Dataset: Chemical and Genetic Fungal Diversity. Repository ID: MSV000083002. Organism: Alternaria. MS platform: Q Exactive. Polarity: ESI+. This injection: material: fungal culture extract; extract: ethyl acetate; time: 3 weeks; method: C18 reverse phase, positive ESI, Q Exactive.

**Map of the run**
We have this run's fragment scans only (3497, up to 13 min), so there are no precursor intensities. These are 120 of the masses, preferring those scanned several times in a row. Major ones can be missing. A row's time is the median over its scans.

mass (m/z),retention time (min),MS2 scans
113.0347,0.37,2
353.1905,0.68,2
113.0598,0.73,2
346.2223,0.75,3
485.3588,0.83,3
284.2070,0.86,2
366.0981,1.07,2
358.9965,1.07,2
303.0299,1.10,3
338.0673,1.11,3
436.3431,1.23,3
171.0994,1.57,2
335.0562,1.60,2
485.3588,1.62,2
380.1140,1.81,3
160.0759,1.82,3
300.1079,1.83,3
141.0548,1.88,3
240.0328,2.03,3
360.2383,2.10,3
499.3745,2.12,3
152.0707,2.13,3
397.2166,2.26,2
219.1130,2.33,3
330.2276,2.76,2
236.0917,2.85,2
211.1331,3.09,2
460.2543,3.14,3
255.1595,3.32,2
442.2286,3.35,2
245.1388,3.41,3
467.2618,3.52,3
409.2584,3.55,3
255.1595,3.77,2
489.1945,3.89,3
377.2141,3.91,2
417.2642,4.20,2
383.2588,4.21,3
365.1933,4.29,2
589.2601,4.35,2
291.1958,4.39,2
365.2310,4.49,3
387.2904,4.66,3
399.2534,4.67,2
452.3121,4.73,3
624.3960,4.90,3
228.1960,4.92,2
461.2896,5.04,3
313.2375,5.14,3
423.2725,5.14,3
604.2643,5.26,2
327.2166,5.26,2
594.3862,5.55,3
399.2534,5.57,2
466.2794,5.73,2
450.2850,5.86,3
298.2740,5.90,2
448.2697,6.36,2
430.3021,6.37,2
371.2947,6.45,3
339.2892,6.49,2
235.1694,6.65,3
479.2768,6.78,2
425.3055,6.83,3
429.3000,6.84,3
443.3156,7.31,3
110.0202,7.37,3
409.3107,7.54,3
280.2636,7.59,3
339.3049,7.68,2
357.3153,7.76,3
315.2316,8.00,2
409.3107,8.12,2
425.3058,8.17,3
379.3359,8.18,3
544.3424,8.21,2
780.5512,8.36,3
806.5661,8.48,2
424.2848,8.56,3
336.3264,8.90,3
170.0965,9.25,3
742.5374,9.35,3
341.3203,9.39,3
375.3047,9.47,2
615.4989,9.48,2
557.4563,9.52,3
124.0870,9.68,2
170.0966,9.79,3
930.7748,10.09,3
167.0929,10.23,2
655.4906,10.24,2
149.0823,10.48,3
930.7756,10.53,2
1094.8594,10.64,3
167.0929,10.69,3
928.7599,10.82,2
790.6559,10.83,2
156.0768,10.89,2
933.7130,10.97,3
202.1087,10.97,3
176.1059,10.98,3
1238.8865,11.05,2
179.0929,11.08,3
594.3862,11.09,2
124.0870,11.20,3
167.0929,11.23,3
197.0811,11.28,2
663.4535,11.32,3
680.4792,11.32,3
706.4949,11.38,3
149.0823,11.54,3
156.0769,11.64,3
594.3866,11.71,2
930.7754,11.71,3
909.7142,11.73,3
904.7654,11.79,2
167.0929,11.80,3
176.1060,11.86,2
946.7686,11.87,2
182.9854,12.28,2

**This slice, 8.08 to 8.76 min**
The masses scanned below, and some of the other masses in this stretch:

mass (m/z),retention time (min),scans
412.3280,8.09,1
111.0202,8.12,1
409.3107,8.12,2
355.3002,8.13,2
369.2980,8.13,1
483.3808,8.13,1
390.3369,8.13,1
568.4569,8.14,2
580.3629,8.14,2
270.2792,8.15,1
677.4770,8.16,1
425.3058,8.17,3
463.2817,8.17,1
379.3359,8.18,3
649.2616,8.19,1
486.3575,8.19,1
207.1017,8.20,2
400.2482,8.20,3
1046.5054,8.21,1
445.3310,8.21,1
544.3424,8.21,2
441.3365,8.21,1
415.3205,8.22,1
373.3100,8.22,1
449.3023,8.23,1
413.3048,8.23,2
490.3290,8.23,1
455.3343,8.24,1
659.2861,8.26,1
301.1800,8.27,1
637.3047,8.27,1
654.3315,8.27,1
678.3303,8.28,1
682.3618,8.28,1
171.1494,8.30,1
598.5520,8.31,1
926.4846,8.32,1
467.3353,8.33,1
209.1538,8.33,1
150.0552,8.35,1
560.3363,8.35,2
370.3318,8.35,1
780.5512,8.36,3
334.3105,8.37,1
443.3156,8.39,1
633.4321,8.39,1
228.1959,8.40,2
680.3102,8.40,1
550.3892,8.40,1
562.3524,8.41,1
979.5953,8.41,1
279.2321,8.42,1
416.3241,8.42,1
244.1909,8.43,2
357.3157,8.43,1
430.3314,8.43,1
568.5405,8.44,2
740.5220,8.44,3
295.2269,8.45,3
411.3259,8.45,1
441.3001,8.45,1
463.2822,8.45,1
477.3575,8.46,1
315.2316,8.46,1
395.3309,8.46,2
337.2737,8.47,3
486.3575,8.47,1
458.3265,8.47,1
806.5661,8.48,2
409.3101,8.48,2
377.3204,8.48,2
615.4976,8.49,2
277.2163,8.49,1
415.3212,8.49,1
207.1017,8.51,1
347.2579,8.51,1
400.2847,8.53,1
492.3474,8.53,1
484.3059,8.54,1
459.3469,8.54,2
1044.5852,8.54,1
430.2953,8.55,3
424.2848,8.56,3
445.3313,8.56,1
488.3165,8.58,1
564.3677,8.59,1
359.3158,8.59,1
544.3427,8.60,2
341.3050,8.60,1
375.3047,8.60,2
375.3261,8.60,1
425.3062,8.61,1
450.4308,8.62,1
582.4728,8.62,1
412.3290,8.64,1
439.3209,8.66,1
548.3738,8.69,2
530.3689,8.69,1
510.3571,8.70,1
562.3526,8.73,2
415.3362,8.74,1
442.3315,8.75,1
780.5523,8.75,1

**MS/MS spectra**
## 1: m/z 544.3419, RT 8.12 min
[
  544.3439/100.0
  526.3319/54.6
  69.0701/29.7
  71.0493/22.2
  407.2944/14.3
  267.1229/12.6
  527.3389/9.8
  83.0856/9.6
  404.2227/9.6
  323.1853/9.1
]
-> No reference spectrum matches. Ranked ion formulas (unconfirmed): C35H46NO4+ 0.88; C27H50N3O6S+ 0.12. Assuming C35H46NO4+: assigned product ions: 526.3319 C35H44NO3+, 407.2944 C28H39O2+, 404.2227 C26H30NO3+, 83.0856 C6H11+, 71.0493 C4H7O+, 69.0701 C5H9+. Mass differences fit H2O to 526.3319.

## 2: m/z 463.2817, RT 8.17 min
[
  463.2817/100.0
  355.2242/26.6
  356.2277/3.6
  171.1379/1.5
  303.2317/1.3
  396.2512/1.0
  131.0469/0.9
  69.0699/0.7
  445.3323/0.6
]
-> Ion C28H40NaO4+, likely [M+Na]+ of C28H40O4; structure open.
Peak formulas, by exact mass:
- 171.1379 C10H19O2+
- 303.2317 C20H31O2+
- 355.2242 C21H32NaO3+
- 463.2817 C28H40NaO4+ (precursor)
Possible structures for C28H40O4 [M+Na]+ (probability):
- Jiangxienone, CC(C)C(C)C=CC(C)C1CCC2C(=CC(=O)OC3(C)CCC=CC3=O)C(=O)CCC21C, p=48%
- something else, p=52%

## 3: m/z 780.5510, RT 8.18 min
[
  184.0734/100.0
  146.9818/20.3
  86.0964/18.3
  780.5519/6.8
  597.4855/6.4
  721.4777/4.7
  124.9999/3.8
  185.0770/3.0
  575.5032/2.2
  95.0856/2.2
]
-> Tentative composition C42H80NNaO8P+. Likely class: Glycerophospholipids.
Peak formulas, by exact mass:
- 86.0964 C5H12N+
- 146.9818 C2H5NaO4P+
- 721.4777 C39H71NaO8P+ (loss of C3H9N)
- 780.5519 C42H80NNaO8P+ (precursor)

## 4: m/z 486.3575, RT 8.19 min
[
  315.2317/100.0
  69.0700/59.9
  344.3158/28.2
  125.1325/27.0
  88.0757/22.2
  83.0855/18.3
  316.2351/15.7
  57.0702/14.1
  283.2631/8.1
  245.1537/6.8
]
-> Tentative composition C30H48NO4+.
Peak formulas, by exact mass:
- 57.0702 C4H9+
- 69.0700 C5H9+
- 83.0855 C6H11+
- 125.1325 C9H17+
- 245.1537 C16H21O2+
- 283.2631 C18H35O2+
- 315.2317 C21H31O2+
- 344.3158 C20H42NO3+

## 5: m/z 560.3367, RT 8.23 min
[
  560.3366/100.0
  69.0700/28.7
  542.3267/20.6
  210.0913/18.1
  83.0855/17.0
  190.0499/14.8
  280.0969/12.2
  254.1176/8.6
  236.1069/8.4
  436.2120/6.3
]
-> Tentative composition C35H46NO5+.
Peak formulas, by exact mass:
- 69.0700 C5H9+
- 83.0855 C6H11+
- 190.0499 C10H8NO3+
- 210.0913 C14H12NO+
- 236.1069 C16H14NO+
- 254.1176 C16H16NO2+
- 280.0969 C17H14NO3+
- 436.2120 C26H30NO5+
- 542.3267 C35H44NO4+ (loss of H2O)
- 560.3366 C35H46NO5+ (precursor)

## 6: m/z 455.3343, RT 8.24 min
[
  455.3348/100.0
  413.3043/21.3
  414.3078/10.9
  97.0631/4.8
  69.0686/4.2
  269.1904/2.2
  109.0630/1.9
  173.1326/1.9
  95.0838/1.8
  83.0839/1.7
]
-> Tentative composition C24H48NaO6+. The call may need more than this one scan.

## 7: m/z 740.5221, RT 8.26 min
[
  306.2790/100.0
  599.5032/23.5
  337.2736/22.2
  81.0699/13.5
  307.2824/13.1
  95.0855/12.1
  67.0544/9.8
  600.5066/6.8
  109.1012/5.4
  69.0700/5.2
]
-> Ion C41H75NO8P+, likely [M+H]+ of C41H74NO8P; structure open. Likely class: Glycerophospholipids.
Peak formulas, by exact mass:
- 67.0544 C5H7+
- 69.0700 C5H9+
- 81.0699 C6H9+
- 95.0855 C7H11+
- 109.1012 C8H13+
- 306.2790 C20H36NO+
- 337.2736 C21H37O3+
- 599.5032 C39H67O4+

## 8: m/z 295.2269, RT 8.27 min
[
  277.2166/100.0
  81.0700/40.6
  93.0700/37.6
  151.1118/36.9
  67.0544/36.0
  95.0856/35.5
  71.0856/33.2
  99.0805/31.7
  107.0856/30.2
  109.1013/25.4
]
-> A weak lead: FA 18:3;O, C18H30O3, [M+H]+.
Peak formulas, by exact mass:
- 67.0544 C5H7+
- 71.0856 C5H11+
- 81.0700 C6H9+
- 93.0700 C7H9+
- 95.0856 C7H11+
- 99.0805 C6H11O+
- 107.0856 C8H11+
- 109.1013 C8H13+
- 151.1118 C10H15O+
- 277.2166 C18H29O2+ (loss of H2O)

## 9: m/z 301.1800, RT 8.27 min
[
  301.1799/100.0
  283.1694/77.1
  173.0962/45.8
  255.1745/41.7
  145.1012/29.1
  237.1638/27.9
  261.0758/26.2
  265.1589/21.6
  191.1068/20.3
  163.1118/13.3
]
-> The ion is C19H25O3+.
Peak formulas, by exact mass:
- 145.1012 C11H13+
- 163.1118 C11H15O+
- 173.0962 C12H13O+
- 191.1068 C12H15O2+
- 237.1638 C18H21+ (loss of CH2O2 + H2O)
- 255.1745 C18H23O+ (loss of CH2O2)
- 265.1589 C19H21O+ (loss of 2 H2O)
- 283.1694 C19H23O2+ (loss of H2O)
- 301.1799 C19H25O3+ (precursor)

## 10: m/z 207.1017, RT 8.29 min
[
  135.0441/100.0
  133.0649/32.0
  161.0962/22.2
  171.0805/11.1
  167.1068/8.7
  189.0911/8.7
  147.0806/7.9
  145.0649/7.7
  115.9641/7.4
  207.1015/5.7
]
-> The ion is C12H15O3+.
Peak formulas, by exact mass:
- 133.0649 C9H9O+ (loss of C3H6O2)
- 135.0441 C8H7O2+ (loss of C4H8O)
- 145.0649 C10H9O+ (loss of C2H6O2)
- 147.0806 C10H11O+ (loss of C2H4O2)
- 161.0962 C11H13O+ (loss of CH2O2)
- 171.0805 C12H11O+ (loss of 2 H2O)
- 189.0911 C12H13O2+ (loss of H2O)
- 207.1015 C12H15O3+ (precursor)

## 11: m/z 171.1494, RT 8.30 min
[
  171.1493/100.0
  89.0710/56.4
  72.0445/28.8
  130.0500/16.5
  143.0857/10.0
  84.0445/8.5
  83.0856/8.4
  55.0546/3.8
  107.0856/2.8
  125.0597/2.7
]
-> Ion C9H19N2O+, likely [M+H]+ of C9H18N2O; structure open.
Peak formulas, by exact mass:
- 55.0546 C4H7+
- 72.0445 C3H6NO+ (loss of C6H13N)
- 83.0856 C6H11+ (loss of C3H8N2O)
- 84.0445 C4H6NO+ (loss of C5H13N)
- 89.0710 C3H9N2O+ (loss of C6H10)
- 107.0856 C8H11+
- 171.1493 C9H19N2O+ (precursor)
Possible structures for C9H18N2O [M+H]+ (probability):
- 3-Cyclohexyl-1,1-dimethylurea, CN(C)C(=O)NC1CCCCC1, p=14%
- something else, p=86%

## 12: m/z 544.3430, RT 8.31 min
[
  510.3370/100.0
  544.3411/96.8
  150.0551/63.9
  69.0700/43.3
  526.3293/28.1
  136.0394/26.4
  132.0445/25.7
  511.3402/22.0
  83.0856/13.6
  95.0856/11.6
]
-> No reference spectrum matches. Ranked ion formulas (unconfirmed): C35H46NO4+ 0.87. Assuming C35H46NO4+: assigned ions: 150.0551 C8H8NO2+, 136.0394 C7H6NO2+, 132.0445 C8H6NO+, 95.0856 C7H11+, 83.0856 C6H11+, 69.0700 C5H9+.

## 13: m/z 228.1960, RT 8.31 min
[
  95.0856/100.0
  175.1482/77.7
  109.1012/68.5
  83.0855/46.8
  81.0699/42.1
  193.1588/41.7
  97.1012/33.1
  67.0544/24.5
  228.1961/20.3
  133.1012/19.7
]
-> The ion is C13H26NO2+. Likely class: Fatty Acyls.
Peak formulas, by exact mass:
- 67.0544 C5H7+
- 81.0699 C6H9+
- 83.0855 C6H11+
- 95.0856 C7H11+
- 97.1012 C7H13+
- 109.1012 C8H13+
- 175.1482 C13H19+ (loss of 2 H2O + NH3)
- 193.1588 C13H21O+ (loss of H2O + NH3)
- 228.1961 C13H26NO2+ (precursor)

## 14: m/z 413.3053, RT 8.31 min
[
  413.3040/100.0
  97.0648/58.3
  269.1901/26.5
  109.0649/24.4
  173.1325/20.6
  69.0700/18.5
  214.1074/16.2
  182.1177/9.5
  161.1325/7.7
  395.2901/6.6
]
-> Tentative composition C27H41O3+.
Peak formulas, by exact mass:
- 69.0700 C5H9+
- 97.0648 C6H9O+
- 109.0649 C7H9O+
- 161.1325 C12H17+
- 173.1325 C13H17+
- 269.1901 C19H25O+
- 413.3040 C27H41O3+ (precursor)
Possible structures for C27H40O3 [M+H]+ (probability):
- spirost-4-en-3-one, CC1CCC2(OC1)OC1CC3C4CCC5=CC(=O)CCC5(C)C4CCC3(C)C1C2C, p=44%
- something else, p=56%

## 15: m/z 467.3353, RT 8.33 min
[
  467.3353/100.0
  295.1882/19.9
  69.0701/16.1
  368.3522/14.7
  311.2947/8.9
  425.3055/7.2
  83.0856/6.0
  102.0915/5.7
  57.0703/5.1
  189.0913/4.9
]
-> Ion C25H48NaO6+, likely [M+Na]+ of C25H48O6; structure open. A better scan would help confirm this.
Peak formulas, by exact mass:
- 57.0703 C4H9+
- 69.0701 C5H9+
- 83.0856 C6H11+
- 189.0913 C12H13O2+
- 295.1882 C15H28NaO4+
- 311.2947 C20H39O2+
- 467.3353 C25H48NaO6+ (precursor)
Possible structures for C25H48O6 [M+Na]+ (probability):
- CCCCCCCCCC(=O)OCC(CO)(CO)COC(=O)CCCCCCCCC, p=18%
- something else, p=82%

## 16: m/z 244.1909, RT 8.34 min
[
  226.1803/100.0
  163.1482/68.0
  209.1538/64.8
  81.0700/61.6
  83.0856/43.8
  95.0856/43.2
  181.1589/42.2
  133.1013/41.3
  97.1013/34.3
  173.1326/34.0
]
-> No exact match. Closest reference: Brassylic acid, O=C(O)CCCCCCCCCCCC(=O)O ([M+H]+ 245.1747), shifted by -0.9840 (+HN -O). 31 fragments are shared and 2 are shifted. That gives C13H25NO3 ([M+H]+). Probably O replaced by NH (such as acid to amide); the site is not known. The link is tentative.
Peak formulas, by exact mass:
- 81.0700 C6H9+
- 83.0856 C6H11+
- 95.0856 C7H11+
- 97.1013 C7H13+
- 163.1482 C12H19+
- 173.1326 C13H17+
- 181.1589 C12H21O+ (loss of CH5NO2)
- 209.1538 C13H21O2+ (loss of H2O + NH3)
- 226.1803 C13H24NO2+ (loss of H2O)

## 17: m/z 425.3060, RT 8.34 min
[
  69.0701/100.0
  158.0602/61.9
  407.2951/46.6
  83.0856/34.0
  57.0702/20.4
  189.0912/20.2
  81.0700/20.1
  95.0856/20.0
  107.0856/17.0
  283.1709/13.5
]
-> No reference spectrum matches. Formula: undetermined. Mass differences fit H2O to 407.2951. Small ions: 107.0856 C8H11+, 95.0856 C7H11+, 83.0856 C6H11+, 81.0700 C6H9+, 69.0701 C5H9+, 57.0702 C4H9+.

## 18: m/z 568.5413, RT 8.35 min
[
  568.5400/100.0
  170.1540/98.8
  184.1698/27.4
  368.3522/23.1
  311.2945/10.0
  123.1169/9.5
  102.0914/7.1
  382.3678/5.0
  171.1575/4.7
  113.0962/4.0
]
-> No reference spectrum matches. Ranked ion formulas (unconfirmed): C34H70N3O3+ 0.83. Top candidate: [M+H]+ of C34H69N3O3. Assuming C34H70N3O3+: fragments: 382.3678 C24H48NO2+, 368.3522 C23H46NO2+, 311.2945 C20H39O2+, 184.1698 C11H22NO+, 170.1540 C10H20NO+, 113.0962 C7H13O+, 102.0914 C5H12NO+.

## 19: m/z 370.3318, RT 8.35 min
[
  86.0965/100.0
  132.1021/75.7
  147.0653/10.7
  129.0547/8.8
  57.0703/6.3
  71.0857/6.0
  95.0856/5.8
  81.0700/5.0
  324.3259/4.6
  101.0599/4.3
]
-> Ion C22H44NO3+, likely [M+H]+ of C22H43NO3; structure open. Likely class: Carboxylic acids and derivatives.
Peak formulas, by exact mass:
- 57.0703 C4H9+
- 71.0857 C5H11+
- 81.0700 C6H9+
- 86.0965 C5H12N+
- 95.0856 C7H11+
- 101.0599 C5H9O2+
- 129.0547 C6H9O3+
- 132.1021 C6H14NO2+
- 324.3259 C21H42NO+ (loss of CH2O2)

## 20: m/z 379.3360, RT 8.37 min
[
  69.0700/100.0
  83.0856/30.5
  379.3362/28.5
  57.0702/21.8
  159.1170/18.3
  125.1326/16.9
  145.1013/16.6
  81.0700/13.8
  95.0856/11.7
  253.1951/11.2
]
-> The ion is C28H43+. Likely class: Steroids and steroid derivatives.
Peak formulas, by exact mass:
- 57.0702 C4H9+
- 69.0700 C5H9+
- 81.0700 C6H9+
- 83.0856 C6H11+
- 95.0856 C7H11+
- 125.1326 C9H17+
- 145.1013 C11H13+
- 159.1170 C12H15+
- 253.1951 C19H25+
- 379.3362 C28H43+ (precursor)
Possible structures (probability):
- Ergosterol, CC(C)C(C)C=CC(C)C1CCC2C3=CC=C4CC(O)CCC4(C)C3CCC21C as [M+H-H2O]+, p=26%
- CC(C)C(C)C=CC(C)C1CCC2C3C(O)C=C4CC(O)CCC4(C)C3CCC12C as [M+H-2H2O]+, p=8%
- CC1=C(C=CC2=CCCC3(C)C2CCC3C(C)C=CC(C)C(C)C)CC(O)CC1 as [M+H-H2O]+, p=4%
- ergosta-7,22-diene-3beta,6beta-diol, CC(C)C(C)C=CC(C)C1CCC2C3=CC(O)C4CC(O)CCC4(C)C3CCC21C as [M+H-2H2O]+, p=3%
- something else, p=59%

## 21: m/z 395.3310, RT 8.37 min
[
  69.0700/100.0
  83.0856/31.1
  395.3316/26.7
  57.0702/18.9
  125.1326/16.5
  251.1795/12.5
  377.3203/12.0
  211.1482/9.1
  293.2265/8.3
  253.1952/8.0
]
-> The ion is C28H43O+. Likely class: Steroids and steroid derivatives.
Peak formulas, by exact mass:
- 57.0702 C4H9+
- 69.0700 C5H9+
- 83.0856 C6H11+
- 125.1326 C9H17+
- 211.1482 C16H19+
- 251.1795 C19H23+
- 253.1952 C19H25+
- 293.2265 C22H29+
- 377.3203 C28H41+ (loss of H2O)
- 395.3316 C28H43O+ (precursor)

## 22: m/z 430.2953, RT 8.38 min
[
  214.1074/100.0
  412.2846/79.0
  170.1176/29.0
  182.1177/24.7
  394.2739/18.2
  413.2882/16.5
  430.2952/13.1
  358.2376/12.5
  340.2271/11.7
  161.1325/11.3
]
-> Level 2: C26H39NO4 | [M+H]+ | CCC(C)c1c(O)c(C(=O)C2C3C(C)CC(C)CC3C=CC2C2(C)OC2C)c(O)n1C.
Peak formulas, by exact mass:
- 161.1325 C12H17+
- 170.1176 C9H16NO2+ from *c1c(O)c(C(C)CC)n(C)c1O
- 182.1177 C10H16NO2+
- 214.1074 C10H16NO4+
- 340.2271 C22H30NO2+ (loss of C4H10O2)
- 358.2376 C22H32NO3+ from *C1C=CC2CC(C)CC(C)C2C1C(=O)c1c(O)c(C(C)CC)n(C)c1O
- 394.2739 C26H36NO2+ (loss of 2 H2O)
- 412.2846 C26H38NO3+ (loss of H2O)
- 430.2952 C26H40NO4+ (precursor)

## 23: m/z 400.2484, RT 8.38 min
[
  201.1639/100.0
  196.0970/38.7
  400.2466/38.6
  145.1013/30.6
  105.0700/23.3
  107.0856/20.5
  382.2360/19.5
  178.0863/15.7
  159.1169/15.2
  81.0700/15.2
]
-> [M+H]+ of C24H33NO4. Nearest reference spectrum Altersetin, CC=CC=CC1C=CC2CC(C)CCC2C1(C)C(O)=C1C(=O)C(C(C)O)N=C1O; the fit is partial, so an isomer is as likely. Could also be CC=CC=CC1C=CC2CC(C)CCC2C1(C)C(=O)c1c(O)[nH]c(C(C)O)c1O. Compound class: Organoheterocyclic compounds > Pyrrolines.
Peak formulas, by exact mass:
- 81.0700 C6H9+
- 105.0700 C8H9+
- 107.0856 C8H11+
- 145.1013 C11H13+
- 159.1169 C12H15+
- 178.0863 C10H12NO2+
- 196.0970 C10H14NO3+
- 201.1639 C15H21+
- 400.2466 C24H34NO4+ (precursor)

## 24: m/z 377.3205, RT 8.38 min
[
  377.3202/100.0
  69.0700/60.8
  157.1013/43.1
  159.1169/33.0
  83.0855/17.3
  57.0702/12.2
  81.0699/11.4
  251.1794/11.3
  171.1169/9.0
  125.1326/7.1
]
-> The ion is C28H41+.
Peak formulas, by exact mass:
- 57.0702 C4H9+
- 69.0700 C5H9+
- 81.0699 C6H9+
- 83.0855 C6H11+
- 125.1326 C9H17+
- 157.1013 C12H13+
- 159.1169 C12H15+
- 171.1169 C13H15+
- 251.1794 C19H23+
- 377.3202 C28H41+ (precursor)

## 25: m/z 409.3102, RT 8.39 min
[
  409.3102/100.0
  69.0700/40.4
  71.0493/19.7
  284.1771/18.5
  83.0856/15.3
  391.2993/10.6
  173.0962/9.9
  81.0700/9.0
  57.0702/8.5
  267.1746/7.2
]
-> Tentative composition C28H41O2+.
Peak formulas, by exact mass:
- 57.0702 C4H9+
- 69.0700 C5H9+
- 71.0493 C4H7O+
- 81.0700 C6H9+
- 83.0856 C6H11+
- 173.0962 C12H13O+
- 267.1746 C19H23O+
- 284.1771 C19H24O2+•
- 391.2993 C28H39O+ (loss of H2O)
- 409.3102 C28H41O2+ (precursor)

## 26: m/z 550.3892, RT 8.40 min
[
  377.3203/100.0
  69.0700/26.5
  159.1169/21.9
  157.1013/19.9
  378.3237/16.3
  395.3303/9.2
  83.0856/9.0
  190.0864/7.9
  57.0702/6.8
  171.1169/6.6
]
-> The ion is C35H52NO4+. Likely class: Steroids and steroid derivatives.
Peak formulas, by exact mass:
- 57.0702 C4H9+
- 69.0700 C5H9+
- 83.0856 C6H11+
- 157.1013 C12H13+
- 159.1169 C12H15+
- 171.1169 C13H15+
- 190.0864 C11H12NO2+
- 377.3203 C28H41+
- 395.3303 C28H43O+

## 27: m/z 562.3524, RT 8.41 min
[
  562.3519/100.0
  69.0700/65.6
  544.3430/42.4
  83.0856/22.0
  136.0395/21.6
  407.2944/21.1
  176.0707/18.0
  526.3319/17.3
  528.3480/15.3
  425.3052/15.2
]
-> Precursor ion composition C35H48NO5+; no structure assigned.
Peak formulas, by exact mass:
- 69.0700 C5H9+
- 83.0856 C6H11+
- 136.0395 C7H6NO2+
- 176.0707 C10H10NO2+
- 407.2944 C28H39O2+
- 425.3052 C28H41O3+
- 526.3319 C35H44NO3+ (loss of 2 H2O)
- 544.3430 C35H46NO4+ (loss of H2O)
- 562.3519 C35H48NO5+ (precursor)

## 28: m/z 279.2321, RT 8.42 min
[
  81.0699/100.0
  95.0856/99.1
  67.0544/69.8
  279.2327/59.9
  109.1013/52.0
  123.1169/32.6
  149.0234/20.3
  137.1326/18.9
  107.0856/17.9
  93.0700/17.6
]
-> The ion is C18H31O2+. Likely class: Fatty Acyls.
Peak formulas, by exact mass:
- 67.0544 C5H7+
- 81.0699 C6H9+
- 93.0700 C7H9+
- 95.0856 C7H11+
- 107.0856 C8H11+
- 109.1013 C8H13+
- 137.1326 C10H17+
- 279.2327 C18H31O2+ (precursor)

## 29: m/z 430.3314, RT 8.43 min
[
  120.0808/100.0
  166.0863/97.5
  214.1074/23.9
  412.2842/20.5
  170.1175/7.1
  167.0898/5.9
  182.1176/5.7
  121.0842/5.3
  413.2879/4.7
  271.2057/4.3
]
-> Ion C27H44NO3+, likely [M+H]+ of C27H43NO3; structure open. Likely class: Carboxylic acids and derivatives.
Peak formulas, by exact mass:
- 120.0808 C8H10N+
- 166.0863 C9H12NO2+
- 170.1175 C9H16NO2+
- 182.1176 C10H16NO2+
- 271.2057 C19H27O+

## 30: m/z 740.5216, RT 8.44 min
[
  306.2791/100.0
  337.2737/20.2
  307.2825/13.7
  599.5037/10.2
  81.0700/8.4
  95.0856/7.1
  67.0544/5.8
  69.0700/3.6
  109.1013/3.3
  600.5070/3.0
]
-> Ion C41H75NO8P+, likely [M+H]+ of C41H74NO8P; structure open. Likely class: Glycerophospholipids.
Peak formulas, by exact mass:
- 67.0544 C5H7+
- 81.0700 C6H9+
- 95.0856 C7H11+
- 306.2791 C20H36NO+
- 337.2737 C21H37O3+
- 599.5037 C39H67O4+

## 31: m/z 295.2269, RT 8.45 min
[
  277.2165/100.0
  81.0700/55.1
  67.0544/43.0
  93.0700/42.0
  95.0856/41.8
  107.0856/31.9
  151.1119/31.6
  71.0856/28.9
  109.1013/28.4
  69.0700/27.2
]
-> A weak lead: FA 18:3;O, C18H30O3, [M+H]+.
Peak formulas, by exact mass:
- 67.0544 C5H7+
- 69.0700 C5H9+
- 71.0856 C5H11+
- 81.0700 C6H9+
- 93.0700 C7H9+
- 95.0856 C7H11+
- 107.0856 C8H11+
- 109.1013 C8H13+
- 151.1119 C10H15O+
- 277.2165 C18H29O2+ (loss of H2O)

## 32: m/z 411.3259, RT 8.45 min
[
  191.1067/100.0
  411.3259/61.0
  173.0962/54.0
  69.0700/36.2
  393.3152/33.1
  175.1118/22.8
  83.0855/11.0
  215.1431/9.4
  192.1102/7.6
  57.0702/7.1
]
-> The ion is C28H43O2+.
Peak formulas, by exact mass:
- 57.0702 C4H9+
- 69.0700 C5H9+
- 83.0855 C6H11+
- 173.0962 C12H13O+
- 175.1118 C12H15O+
- 191.1067 C12H15O2+
- 215.1431 C15H19O+
- 393.3152 C28H41O+ (loss of H2O)
- 411.3259 C28H43O2+ (precursor)

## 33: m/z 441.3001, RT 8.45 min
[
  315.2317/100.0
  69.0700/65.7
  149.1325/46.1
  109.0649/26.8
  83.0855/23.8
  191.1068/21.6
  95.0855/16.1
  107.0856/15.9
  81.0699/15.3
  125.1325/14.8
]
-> Tentative composition C28H41O4+.
Peak formulas, by exact mass:
- 69.0700 C5H9+
- 81.0699 C6H9+
- 83.0855 C6H11+
- 95.0855 C7H11+
- 107.0856 C8H11+
- 109.0649 C7H9O+
- 125.1325 C9H17+
- 149.1325 C11H17+
- 191.1068 C12H15O2+
- 315.2317 C21H31O2+

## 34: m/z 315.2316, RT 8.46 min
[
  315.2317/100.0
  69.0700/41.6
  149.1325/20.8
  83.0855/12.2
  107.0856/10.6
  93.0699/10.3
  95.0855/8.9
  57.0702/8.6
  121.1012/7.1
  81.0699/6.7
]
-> The ion is C21H31O2+.
Peak formulas, by exact mass:
- 57.0702 C4H9+
- 69.0700 C5H9+
- 81.0699 C6H9+
- 83.0855 C6H11+
- 93.0699 C7H9+
- 95.0855 C7H11+
- 107.0856 C8H11+
- 149.1325 C11H17+
- 315.2317 C21H31O2+ (precursor)

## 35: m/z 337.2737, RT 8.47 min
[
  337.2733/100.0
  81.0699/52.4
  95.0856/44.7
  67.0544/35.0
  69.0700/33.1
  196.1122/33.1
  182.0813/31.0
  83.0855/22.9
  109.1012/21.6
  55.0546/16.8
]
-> A weak lead: MG 18:2, C21H38O4, [M+H-H2O]+.
Peak formulas, by exact mass:
- 55.0546 C4H7+
- 67.0544 C5H7+
- 69.0700 C5H9+
- 81.0699 C6H9+
- 83.0855 C6H11+
- 95.0856 C7H11+
- 109.1012 C8H13+
- 337.2733 C21H37O3+ (precursor)

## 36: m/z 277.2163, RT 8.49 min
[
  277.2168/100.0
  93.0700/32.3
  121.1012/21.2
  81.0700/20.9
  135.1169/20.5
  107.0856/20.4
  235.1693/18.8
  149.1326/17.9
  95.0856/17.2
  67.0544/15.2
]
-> The ion is C18H29O2+. Possibly formed in the source.
Peak formulas, by exact mass:
- 67.0544 C5H7+
- 81.0700 C6H9+
- 93.0700 C7H9+
- 95.0856 C7H11+
- 107.0856 C8H11+
- 135.1169 C10H15+
- 149.1326 C11H17+
- 235.1693 C15H23O2+ (loss of C3H6)
- 277.2168 C18H29O2+ (precursor)

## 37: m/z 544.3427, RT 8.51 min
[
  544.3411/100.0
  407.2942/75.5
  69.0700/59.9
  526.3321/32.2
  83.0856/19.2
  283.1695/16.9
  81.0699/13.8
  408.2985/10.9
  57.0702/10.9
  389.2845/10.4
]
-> Level 4: C35H46NO4+.
Peak formulas, by exact mass:
- 57.0702 C4H9+
- 69.0700 C5H9+
- 81.0699 C6H9+
- 83.0856 C6H11+
- 283.1695 C19H23O2+
- 389.2845 C28H37O+
- 407.2942 C28H39O2+
- 526.3321 C35H44NO3+ (loss of H2O)
- 544.3411 C35H46NO4+ (precursor)

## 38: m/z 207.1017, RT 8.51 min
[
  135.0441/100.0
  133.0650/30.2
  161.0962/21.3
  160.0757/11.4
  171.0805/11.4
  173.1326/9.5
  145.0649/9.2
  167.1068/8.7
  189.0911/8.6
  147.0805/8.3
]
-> The ion is C12H15O3+.
Peak formulas, by exact mass:
- 133.0650 C9H9O+ (loss of C3H6O2)
- 135.0441 C8H7O2+ (loss of C4H8O)
- 145.0649 C10H9O+ (loss of C2H6O2)
- 147.0805 C10H11O+ (loss of C2H4O2)
- 161.0962 C11H13O+ (loss of CH2O2)
- 171.0805 C12H11O+ (loss of 2 H2O)
- 189.0911 C12H13O2+ (loss of H2O)

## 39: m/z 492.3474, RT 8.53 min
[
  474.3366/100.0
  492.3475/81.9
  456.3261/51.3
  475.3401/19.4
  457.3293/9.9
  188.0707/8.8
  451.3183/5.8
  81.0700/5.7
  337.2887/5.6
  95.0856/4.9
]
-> Tentative composition C32H46NO3+.
Peak formulas, by exact mass:
- 81.0700 C6H9+
- 95.0856 C7H11+
- 188.0707 C11H10NO2+
- 337.2887 C25H37+
- 456.3261 C32H42NO+ (loss of 2 H2O)
- 474.3366 C32H44NO2+ (loss of H2O)
- 492.3475 C32H46NO3+ (precursor)

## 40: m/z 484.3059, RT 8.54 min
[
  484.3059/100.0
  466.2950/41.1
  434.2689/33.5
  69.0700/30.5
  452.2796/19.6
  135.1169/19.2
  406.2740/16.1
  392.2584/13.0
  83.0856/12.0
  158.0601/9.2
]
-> The ion is C29H42NO5+.
Peak formulas, by exact mass:
- 69.0700 C5H9+
- 83.0856 C6H11+
- 135.1169 C10H15+
- 158.0601 C10H8NO+
- 392.2584 C26H34NO2+ (loss of C3H8O3)
- 406.2740 C27H36NO2+ (loss of C2H6O3)
- 434.2689 C28H36NO3+
- 452.2796 C28H38NO4+ (loss of CH4O)
- 466.2950 C29H40NO4+ (loss of H2O)
- 484.3059 C29H42NO5+ (precursor)

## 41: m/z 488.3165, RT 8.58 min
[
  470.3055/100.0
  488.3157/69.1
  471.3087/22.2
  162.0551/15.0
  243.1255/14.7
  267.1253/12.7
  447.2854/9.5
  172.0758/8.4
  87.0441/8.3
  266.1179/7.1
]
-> Tentative composition C32H42NO3+.
Peak formulas, by exact mass:
- 87.0441 C4H7O2+
- 162.0551 C9H8NO2+
- 172.0758 C11H10NO+
- 243.1255 C15H17NO2+•
- 266.1179 C17H16NO2+
- 267.1253 C17H17NO2+•
- 470.3055 C32H40NO2+ (loss of H2O)
- 488.3157 C32H42NO3+ (precursor)
Possible structures for C32H41NO3 [M+H]+ (probability):
- Oteromycin, CC=C(C)C=C(C)C1C(C)=CC2(C)CC(C)CCC2C1C(=O)C1=CC(O)(Cc2ccccc2)NC1=O, p=19%
- something else, p=81%

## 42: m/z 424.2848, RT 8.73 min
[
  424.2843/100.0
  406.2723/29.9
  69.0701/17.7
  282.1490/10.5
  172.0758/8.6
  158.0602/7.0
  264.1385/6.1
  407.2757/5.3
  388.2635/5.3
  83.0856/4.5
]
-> Ion C27H38NO3+, likely [M+H]+ of C27H37NO3; structure open.
Peak formulas, by exact mass:
- 69.0701 C5H9+
- 83.0856 C6H11+
- 158.0602 C10H8NO+
- 172.0758 C11H10NO+
- 264.1385 C18H18NO+
- 282.1490 C18H20NO2+
- 388.2635 C27H34NO+ (loss of 2 H2O)
- 424.2843 C27H38NO3+ (precursor)

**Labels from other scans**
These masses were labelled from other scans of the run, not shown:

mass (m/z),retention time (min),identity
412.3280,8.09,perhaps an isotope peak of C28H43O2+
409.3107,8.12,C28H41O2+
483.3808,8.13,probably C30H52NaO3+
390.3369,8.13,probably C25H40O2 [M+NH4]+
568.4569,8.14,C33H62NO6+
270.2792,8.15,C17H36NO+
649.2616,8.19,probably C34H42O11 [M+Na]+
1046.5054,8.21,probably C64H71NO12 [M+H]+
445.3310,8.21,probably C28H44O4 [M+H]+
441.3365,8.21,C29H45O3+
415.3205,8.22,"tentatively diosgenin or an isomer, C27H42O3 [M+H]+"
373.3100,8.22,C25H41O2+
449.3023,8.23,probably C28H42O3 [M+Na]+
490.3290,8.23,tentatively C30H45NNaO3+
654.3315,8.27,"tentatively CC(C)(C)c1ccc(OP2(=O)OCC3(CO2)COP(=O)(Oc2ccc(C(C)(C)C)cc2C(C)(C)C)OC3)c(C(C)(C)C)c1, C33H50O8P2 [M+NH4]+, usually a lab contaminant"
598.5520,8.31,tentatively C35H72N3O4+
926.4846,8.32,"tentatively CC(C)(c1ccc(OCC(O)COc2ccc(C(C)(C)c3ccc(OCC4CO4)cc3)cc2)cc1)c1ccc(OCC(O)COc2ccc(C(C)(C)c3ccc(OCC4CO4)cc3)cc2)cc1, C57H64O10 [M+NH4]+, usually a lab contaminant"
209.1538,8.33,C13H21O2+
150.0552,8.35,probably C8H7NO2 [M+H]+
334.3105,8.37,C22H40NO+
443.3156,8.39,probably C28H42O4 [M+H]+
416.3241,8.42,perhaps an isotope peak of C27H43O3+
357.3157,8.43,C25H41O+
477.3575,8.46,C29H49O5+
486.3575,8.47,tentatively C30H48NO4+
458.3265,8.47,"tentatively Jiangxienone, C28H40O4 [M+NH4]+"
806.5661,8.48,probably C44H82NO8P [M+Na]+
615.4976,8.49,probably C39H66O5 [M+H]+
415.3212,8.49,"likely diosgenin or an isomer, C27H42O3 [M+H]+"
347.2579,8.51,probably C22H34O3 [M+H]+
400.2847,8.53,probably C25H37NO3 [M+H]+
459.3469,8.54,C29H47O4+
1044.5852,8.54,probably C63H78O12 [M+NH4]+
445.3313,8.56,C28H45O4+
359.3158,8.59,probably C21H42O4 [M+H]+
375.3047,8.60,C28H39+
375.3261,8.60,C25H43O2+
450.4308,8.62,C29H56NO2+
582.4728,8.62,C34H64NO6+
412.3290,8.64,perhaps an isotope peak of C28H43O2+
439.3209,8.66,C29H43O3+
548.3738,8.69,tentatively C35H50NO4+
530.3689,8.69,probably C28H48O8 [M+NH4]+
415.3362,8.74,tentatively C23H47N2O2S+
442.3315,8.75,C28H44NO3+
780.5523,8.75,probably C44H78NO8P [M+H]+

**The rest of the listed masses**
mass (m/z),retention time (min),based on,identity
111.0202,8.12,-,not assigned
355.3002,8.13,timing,probably [M+H-H2O]+ of the molecule that gives 390.3369 (C25H40O2)
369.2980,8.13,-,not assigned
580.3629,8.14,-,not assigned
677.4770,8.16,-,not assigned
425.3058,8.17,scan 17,not assigned
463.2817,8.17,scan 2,probably C28H40O4 [M+Na]+
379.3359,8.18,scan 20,C28H43+
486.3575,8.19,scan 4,tentatively C30H48NO4+
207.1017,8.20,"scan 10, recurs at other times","C12H15O3+ (perhaps background, or a peak's tail)"
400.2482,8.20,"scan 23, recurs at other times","tentatively Altersetin or an isomer, C24H33NO4 [M+H]+ (perhaps background, or a peak's tail)"
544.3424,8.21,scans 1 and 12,not assigned
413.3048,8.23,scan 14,tentatively C27H41O3+
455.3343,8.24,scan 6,tentatively C24H48NaO6+
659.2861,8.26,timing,"probably [M+Na]+ of the molecule that gives 654.3315 (C33H50O8P2), usually a lab contaminant"
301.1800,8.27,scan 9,C19H25O3+
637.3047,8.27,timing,"probably [M+H]+ of the molecule that gives 654.3315 (C33H50O8P2), usually a lab contaminant"
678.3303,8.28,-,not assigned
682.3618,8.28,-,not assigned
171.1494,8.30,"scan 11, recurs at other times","probably C9H18N2O [M+H]+ (perhaps background, or a peak's tail)"
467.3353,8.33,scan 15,probably C25H48O6 [M+Na]+
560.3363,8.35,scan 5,tentatively C35H46NO5+
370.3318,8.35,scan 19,probably C22H43NO3 [M+H]+
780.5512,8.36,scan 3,tentatively C42H80NNaO8P+
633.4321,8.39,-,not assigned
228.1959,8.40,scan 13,C13H26NO2+
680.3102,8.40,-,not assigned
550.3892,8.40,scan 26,C35H52NO4+
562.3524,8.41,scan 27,C35H48NO5+
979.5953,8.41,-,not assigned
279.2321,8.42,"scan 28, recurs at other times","C18H31O2+ (perhaps background, or a peak's tail)"
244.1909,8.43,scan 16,probably C13H25NO3 [M+H]+
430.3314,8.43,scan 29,probably C27H43NO3 [M+H]+
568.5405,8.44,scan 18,not assigned
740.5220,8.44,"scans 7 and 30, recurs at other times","probably C41H74NO8P [M+H]+ (perhaps background, or a peak's tail)"
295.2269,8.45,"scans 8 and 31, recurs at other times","tentatively FA 18:3;O, C18H30O3 [M+H]+ (perhaps background, or a peak's tail)"
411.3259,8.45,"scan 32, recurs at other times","C28H43O2+ (perhaps background, or a peak's tail)"
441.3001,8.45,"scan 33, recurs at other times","tentatively C28H41O4+ (perhaps background, or a peak's tail)"
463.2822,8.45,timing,probably [M+Na]+ of the molecule that gives 458.3265 (tentatively Jiangxienone)
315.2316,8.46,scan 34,C21H31O2+
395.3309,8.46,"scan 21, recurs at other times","C28H43O+ (perhaps background, or a peak's tail)"
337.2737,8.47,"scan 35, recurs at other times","tentatively MG 18:2, C21H38O4 [M+H-H2O]+ (perhaps background, or a peak's tail)"
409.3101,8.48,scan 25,tentatively C28H41O2+
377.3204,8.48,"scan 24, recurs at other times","C28H41+ (perhaps background, or a peak's tail)"
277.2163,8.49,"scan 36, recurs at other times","C18H29O2+ (perhaps background, or a peak's tail)"
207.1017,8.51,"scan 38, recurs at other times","C12H15O3+ (perhaps background, or a peak's tail)"
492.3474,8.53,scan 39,tentatively C32H46NO3+
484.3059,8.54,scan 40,C29H42NO5+
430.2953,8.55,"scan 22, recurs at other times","putatively CCC(C)c1c(O)c(C(=O)C2C3C(C)CC(C)CC3C=CC2C2(C)OC2C)c(O)n1C, C26H39NO4 [M+H]+ (perhaps background, or a peak's tail)"
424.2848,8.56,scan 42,probably C27H37NO3 [M+H]+
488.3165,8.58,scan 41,tentatively C32H42NO3+
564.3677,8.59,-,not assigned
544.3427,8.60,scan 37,C35H46NO4+
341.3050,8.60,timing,probably [M+H-H2O]+ of the molecule that gives 359.3158 (C21H42O4)
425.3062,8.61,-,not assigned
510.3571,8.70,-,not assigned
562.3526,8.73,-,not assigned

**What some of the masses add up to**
- At 8.13 min, 2 masses probably come from one molecule, C25H40O2: 390.3369 [M+NH4]+ and 355.3002 [M+H-H2O]+.
- At 8.27 min, 3 masses probably come from one molecule, tentatively CC(C)(C)c1ccc(OP2(=O)OCC3(CO2)COP(=O)(Oc2ccc(C(C)(C)C)cc2C(C)(C)C)OC3)c(C(C)(C)C)c1 (C33H50O8P2), usually a lab contaminant: 654.3315 [M+NH4]+, 637.3047 [M+H]+ and 659.2861 [M+Na]+.
- At 8.47 min, 2 masses probably come from one molecule, tentatively Jiangxienone (C28H40O4): 458.3265 [M+NH4]+ and 463.2822 [M+Na]+.
- At 8.59 min, 2 masses probably come from one molecule, C21H42O4: 359.3158 [M+H]+ and 341.3050 [M+H-H2O]+.